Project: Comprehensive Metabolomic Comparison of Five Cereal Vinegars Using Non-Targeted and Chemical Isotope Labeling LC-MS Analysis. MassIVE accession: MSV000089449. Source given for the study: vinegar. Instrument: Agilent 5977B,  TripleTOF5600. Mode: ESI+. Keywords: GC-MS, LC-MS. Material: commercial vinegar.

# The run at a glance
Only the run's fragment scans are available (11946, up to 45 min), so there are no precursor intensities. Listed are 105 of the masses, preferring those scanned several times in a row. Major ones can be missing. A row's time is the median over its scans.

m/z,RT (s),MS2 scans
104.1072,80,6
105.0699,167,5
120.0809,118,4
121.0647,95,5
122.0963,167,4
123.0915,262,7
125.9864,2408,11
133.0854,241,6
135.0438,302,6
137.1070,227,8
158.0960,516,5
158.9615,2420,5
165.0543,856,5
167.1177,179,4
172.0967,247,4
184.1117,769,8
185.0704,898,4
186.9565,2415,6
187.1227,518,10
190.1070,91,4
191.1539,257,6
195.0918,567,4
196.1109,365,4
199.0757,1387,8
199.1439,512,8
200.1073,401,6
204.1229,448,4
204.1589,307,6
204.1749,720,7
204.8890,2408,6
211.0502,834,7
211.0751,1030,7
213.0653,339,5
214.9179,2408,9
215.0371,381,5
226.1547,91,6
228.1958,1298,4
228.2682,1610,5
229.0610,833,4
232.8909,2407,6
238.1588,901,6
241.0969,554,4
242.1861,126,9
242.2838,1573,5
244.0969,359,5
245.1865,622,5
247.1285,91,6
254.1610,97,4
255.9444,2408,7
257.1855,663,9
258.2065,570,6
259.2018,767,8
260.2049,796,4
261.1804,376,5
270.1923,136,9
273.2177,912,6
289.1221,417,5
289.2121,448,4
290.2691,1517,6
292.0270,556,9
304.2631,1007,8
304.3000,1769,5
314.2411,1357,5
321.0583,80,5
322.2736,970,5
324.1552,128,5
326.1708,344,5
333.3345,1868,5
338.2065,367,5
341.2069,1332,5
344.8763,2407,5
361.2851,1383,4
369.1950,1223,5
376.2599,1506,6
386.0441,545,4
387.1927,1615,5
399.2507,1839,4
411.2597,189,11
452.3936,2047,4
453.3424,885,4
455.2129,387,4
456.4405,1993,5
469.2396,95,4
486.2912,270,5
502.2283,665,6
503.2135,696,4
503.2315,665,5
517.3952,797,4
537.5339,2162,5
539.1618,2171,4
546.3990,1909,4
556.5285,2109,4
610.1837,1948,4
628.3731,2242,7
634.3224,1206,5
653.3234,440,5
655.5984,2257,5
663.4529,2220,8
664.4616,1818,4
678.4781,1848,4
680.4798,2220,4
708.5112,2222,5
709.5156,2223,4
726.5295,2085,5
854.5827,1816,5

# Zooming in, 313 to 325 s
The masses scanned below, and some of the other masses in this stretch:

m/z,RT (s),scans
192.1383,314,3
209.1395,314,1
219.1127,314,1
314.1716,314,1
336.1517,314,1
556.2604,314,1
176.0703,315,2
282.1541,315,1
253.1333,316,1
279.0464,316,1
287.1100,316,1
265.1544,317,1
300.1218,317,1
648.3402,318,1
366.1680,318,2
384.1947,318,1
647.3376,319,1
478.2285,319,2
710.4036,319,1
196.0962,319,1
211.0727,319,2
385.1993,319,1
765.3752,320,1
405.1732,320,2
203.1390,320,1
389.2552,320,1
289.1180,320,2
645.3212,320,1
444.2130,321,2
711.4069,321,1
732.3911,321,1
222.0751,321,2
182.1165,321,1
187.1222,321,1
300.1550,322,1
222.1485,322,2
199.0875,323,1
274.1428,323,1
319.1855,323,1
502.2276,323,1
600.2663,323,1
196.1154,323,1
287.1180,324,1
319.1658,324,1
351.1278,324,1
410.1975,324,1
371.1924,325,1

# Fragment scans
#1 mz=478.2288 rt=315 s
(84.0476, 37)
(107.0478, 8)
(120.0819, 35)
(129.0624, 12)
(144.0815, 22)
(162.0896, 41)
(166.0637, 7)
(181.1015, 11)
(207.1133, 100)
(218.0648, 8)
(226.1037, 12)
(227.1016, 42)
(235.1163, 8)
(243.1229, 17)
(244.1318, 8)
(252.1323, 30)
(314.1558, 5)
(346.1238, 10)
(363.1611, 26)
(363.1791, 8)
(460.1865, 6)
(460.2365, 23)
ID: By mass alone: 144.0815 C10H10N+, 120.0819 C8H10N+.

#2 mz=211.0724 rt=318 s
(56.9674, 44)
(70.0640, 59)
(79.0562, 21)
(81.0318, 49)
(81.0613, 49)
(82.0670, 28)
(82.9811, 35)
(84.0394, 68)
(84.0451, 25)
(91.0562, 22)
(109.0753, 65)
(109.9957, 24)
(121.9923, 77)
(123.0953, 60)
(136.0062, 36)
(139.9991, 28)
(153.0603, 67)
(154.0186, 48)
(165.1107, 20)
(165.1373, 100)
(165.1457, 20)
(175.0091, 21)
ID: By mass alone: 84.0451 C4H6NO+.

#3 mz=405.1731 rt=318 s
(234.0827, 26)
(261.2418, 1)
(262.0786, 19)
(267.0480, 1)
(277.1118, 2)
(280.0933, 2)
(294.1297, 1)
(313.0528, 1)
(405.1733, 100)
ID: C17H26N4NaO6+; most likely C17H26N4O6 as [M+Na]+. No structure assigned. Confidence 0.90. Class: Carboxylic acids and derivatives. This ion alone may not settle the call.

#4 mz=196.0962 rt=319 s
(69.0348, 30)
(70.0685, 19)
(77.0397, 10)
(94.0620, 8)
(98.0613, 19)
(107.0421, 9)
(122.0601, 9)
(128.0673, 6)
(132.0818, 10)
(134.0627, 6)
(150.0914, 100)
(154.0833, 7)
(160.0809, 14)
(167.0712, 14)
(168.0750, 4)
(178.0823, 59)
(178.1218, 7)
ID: Losses from the precursor: CH2O2 to 150.0914. Fragments: 167.0712 C9H11O3+, 150.0914 C9H12NO+, 132.0818 C9H10N+, 98.0613 C5H8NO+, 77.0397 C6H5+, 69.0348 C4H5O+. C10H14NO3+; most likely C10H13NO3 as [M+H]+. No structure assigned. Confidence 0.79.

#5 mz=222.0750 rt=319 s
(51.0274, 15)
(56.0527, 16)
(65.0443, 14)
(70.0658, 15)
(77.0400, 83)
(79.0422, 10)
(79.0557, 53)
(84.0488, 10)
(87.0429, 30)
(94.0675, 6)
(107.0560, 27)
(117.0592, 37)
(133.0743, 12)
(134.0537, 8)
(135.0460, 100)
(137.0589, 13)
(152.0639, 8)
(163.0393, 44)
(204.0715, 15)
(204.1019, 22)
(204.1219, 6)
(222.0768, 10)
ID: Tentative composition C11H12NO4+. This scan alone may not settle the call.

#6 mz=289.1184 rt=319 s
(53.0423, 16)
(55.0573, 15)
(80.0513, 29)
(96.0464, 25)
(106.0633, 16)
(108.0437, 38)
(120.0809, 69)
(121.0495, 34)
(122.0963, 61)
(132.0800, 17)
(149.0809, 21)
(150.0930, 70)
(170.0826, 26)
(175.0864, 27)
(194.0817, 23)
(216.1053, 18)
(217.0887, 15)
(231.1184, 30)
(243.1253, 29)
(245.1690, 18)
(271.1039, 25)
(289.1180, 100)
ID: Peaks explained: 122.0963 C8H12N+, 120.0809 C8H10N+, 108.0437 C6H6NO+. Tentative composition C15H17N2O4+.

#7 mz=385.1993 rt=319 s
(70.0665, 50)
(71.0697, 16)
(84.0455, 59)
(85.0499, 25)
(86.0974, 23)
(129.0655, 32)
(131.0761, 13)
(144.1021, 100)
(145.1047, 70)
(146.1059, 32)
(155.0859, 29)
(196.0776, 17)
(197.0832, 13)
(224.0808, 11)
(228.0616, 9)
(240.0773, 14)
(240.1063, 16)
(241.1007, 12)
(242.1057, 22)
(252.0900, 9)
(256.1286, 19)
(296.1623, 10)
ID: By mass alone: 155.0859 C12H11+, 86.0974 C5H12N+, 84.0455 C4H6NO+.

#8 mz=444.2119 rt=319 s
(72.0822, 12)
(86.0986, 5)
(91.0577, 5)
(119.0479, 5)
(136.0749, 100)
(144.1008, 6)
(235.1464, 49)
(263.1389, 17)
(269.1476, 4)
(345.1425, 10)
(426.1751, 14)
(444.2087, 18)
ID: Peaks explained: 235.1464 C13H19N2O2+, 136.0749 C8H10NO+. Tentatively Val-Tyr-Tyr, CC(C)C(N)C(=O)NC(Cc1ccc(O)cc1)C(=O)NC(Cc1ccc(O)cc1)C(=O)O or a related isomer (C23H29N3O6, [M+H]+). Confidence 0.53. Class: Polypeptides.

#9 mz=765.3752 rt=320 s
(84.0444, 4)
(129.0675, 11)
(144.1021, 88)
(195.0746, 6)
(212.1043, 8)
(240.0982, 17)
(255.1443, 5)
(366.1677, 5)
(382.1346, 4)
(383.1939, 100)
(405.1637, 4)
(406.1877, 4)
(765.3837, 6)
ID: Appears at about the same time as scan 3, and together they fit one molecule, C17H26N4O6, as [M+Na]+ there and [2M+H]+ here. That would make the ion C34H53N8O12+.

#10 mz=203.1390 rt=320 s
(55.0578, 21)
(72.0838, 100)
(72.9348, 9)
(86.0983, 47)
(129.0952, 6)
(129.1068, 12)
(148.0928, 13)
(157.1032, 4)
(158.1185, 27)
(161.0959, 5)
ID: Losses from the precursor: CH3NO to 158.1185. Tentative composition C9H19N2O3+. The call may need more than this one scan. Much of the strong signal is not assigned to this ion.

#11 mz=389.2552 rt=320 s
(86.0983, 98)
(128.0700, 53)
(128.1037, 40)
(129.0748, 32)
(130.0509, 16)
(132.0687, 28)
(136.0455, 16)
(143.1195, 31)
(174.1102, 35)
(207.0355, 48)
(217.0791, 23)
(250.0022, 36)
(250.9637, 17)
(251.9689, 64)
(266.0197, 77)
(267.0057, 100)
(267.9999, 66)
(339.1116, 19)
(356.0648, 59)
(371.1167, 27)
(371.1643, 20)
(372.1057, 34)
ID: By mass alone: 130.0509 C5H8NO3+.

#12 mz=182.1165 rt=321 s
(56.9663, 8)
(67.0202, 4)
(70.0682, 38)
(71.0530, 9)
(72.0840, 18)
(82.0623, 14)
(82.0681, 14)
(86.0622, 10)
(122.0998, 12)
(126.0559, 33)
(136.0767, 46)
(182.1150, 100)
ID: By mass alone: 136.0767 C8H10NO+, 126.0559 C6H8NO2+.

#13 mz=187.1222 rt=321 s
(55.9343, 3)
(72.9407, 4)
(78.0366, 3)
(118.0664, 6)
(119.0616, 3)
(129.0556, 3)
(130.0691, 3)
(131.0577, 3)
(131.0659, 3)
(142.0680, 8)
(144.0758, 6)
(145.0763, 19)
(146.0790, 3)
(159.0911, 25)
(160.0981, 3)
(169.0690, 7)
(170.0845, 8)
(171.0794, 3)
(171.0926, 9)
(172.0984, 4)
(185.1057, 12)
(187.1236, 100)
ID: Losses from the precursor: C2H4 to 159.0911, C3H6 to 145.0763. Fragment formulas: 159.0911 C10H11N2+, 145.0763 C9H9N2+. C12H15N2+; most likely C12H14N2 as [M+H]+. No structure assigned.

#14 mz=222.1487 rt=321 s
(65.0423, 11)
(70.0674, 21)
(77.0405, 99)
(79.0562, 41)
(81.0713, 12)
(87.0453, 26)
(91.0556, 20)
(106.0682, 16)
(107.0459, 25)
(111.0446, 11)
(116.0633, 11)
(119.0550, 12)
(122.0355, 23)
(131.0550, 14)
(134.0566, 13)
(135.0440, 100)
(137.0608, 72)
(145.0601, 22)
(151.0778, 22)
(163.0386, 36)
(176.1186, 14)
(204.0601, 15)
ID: Peaks explained: 137.0608 C8H9O2+, 135.0440 C8H7O2+, 87.0453 C4H7O2+. The ion is C13H20NO2+. Much of the strong signal is not assigned to this ion.

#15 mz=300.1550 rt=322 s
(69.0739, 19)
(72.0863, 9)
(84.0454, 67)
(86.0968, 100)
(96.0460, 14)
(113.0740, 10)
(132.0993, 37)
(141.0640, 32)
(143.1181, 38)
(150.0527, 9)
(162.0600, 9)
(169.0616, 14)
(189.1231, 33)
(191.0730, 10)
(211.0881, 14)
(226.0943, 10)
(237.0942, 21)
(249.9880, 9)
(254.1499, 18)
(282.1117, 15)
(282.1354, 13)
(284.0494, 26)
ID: Losses from the precursor: CH2O2 to 254.1499. Tentative composition C13H22N3O5+. The call may need more than this one scan. Confidence 0.68.

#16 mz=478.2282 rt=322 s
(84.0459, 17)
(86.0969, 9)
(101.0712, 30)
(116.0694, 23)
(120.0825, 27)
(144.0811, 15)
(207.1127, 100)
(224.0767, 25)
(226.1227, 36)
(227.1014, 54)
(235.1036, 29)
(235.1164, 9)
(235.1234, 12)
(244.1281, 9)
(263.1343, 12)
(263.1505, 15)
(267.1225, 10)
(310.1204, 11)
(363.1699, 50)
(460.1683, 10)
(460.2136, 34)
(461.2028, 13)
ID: Losses from the precursor: NH3 to 461.2028. Fragment formulas: 235.1036 C7H15N4O5+, 226.1227 C15H16NO+, 224.0767 C7H14NO7+, 207.1127 C11H15N2O2+, 144.0811 C10H10N+, 101.0712 C4H9N2O+. Tentative composition C22H32N5O7+. Confidence 0.78.

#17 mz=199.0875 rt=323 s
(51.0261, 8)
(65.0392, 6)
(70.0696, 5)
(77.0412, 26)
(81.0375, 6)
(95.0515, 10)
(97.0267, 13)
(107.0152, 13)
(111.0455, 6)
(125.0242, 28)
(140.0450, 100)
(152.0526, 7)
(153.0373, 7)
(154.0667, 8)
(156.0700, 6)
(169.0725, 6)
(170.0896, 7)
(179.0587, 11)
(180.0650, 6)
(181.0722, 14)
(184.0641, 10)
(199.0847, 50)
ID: By mass alone: 65.0392 C5H5+.

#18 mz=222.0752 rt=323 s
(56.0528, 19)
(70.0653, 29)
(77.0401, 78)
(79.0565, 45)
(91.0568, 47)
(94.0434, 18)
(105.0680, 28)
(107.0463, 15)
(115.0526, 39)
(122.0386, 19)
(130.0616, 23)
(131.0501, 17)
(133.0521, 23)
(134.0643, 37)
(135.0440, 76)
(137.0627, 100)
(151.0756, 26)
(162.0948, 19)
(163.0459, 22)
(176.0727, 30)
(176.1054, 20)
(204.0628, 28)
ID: Peaks explained: 135.0440 C8H7O2+, 70.0653 C4H8N+. C11H12NO4+; most likely C11H11NO4 as [M+H]+. No structure assigned. Much of the strong signal is not assigned to this ion.

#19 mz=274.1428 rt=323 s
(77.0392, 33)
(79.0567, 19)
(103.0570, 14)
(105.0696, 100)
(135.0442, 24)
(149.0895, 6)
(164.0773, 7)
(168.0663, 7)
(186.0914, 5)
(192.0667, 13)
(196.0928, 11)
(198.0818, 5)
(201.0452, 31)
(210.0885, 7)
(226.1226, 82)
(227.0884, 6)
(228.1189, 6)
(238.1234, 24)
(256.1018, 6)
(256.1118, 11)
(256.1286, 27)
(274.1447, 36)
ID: Losses from the precursor: 2 H2O to 238.1234. Fragment formulas: 238.1234 C16H16NO+, 226.1226 C15H16NO+, 192.0667 C10H10NO3+, 135.0442 C8H7O2+, 105.0696 C8H9+, 77.0392 C6H5+. C16H20NO3+; most likely C16H19NO3 as [M+H]+. No structure assigned. Confidence 0.87.

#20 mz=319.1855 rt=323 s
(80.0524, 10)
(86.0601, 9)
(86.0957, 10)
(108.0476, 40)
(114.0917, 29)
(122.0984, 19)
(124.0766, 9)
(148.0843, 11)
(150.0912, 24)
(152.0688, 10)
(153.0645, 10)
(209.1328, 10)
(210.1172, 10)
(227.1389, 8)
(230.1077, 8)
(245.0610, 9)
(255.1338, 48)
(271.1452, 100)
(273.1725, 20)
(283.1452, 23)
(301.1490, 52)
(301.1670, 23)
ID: By mass alone: 124.0766 C7H10NO+, 86.0957 C5H12N+, 86.0601 C4H8NO+.

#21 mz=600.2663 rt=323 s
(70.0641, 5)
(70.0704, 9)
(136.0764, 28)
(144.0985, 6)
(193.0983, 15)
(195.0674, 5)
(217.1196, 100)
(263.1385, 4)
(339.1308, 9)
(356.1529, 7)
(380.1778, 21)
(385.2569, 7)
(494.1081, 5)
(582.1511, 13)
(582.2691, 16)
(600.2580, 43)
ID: Assigned ions: 380.1778 C13H26N5O8+, 339.1308 C14H19N4O6+, 217.1196 C9H17N2O4+, 195.0674 C11H7N4+, 193.0983 C10H13N2O2+, 136.0764 C8H10NO+. C29H38N5O9+; most likely C29H37N5O9 as [M+H]+. No structure assigned. Confidence 0.94. Class: Polypeptides.
Candidates for C29H37N5O9 [M+H]+, with the chance of each: Gluten exorphin A5, CC(O)C(NC(=O)C1CCCN1C(=O)C(Cc1ccc(O)cc1)NC(=O)C(Cc1ccc(O)cc1)NC(=O)CN)C(=O)O 0.36 | CC(O)C(NC(=O)C1CCCN1C(=O)C(Cc1ccc(O)cc1)NC(=O)CNC(=O)C(N)Cc1ccc(O)cc1)C(=O)O (in silico) 0.07 | other 0.57

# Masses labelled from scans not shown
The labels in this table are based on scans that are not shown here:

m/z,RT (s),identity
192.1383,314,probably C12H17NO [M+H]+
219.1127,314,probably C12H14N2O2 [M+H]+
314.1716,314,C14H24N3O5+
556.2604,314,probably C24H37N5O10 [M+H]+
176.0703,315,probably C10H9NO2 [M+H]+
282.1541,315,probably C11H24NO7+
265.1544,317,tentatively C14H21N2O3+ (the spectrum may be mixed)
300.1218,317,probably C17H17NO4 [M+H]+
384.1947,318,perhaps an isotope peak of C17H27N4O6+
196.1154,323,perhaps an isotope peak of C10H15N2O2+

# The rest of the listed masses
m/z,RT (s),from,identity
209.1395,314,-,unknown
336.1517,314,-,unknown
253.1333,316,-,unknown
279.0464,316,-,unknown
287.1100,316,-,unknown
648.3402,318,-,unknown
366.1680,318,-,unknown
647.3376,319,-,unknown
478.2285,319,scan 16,tentatively C22H32N5O7+
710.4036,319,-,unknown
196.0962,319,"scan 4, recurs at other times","probably C10H13NO3 [M+H]+ (perhaps background, or a peak's tail)"
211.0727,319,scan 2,unknown
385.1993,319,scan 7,unknown
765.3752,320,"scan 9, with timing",probably [2M+H]+ of the molecule that gives 405.1732 (C17H26N4O6)
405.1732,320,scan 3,probably C17H26N4O6 [M+Na]+
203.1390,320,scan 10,tentatively C9H19N2O3+ (the spectrum may be mixed)
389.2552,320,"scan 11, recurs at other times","unknown (perhaps background, or a peak's tail)"
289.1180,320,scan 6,tentatively C15H17N2O4+
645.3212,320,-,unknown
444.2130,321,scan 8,"tentatively Val-Tyr-Tyr or an isomer, C23H29N3O6 [M+H]+"
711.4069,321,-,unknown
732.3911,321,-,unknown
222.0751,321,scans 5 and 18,probably C11H11NO4 [M+H]+ (the spectrum may be mixed)
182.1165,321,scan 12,unknown
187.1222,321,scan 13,probably C12H14N2 [M+H]+
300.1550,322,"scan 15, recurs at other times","tentatively C13H22N3O5+ (perhaps background, or a peak's tail)"
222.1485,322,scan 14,probably C13H20NO2+ (the spectrum may be mixed)
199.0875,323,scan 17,unknown
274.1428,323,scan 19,probably C16H19NO3 [M+H]+
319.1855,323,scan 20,unknown
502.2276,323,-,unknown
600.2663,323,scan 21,probably C29H37N5O9 [M+H]+
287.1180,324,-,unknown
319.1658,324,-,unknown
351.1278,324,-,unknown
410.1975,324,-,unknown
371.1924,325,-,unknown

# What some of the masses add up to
- At 320 s, 2 masses probably come from one molecule, C17H26N4O6: 405.1732 [M+Na]+ and 765.3752 [2M+H]+.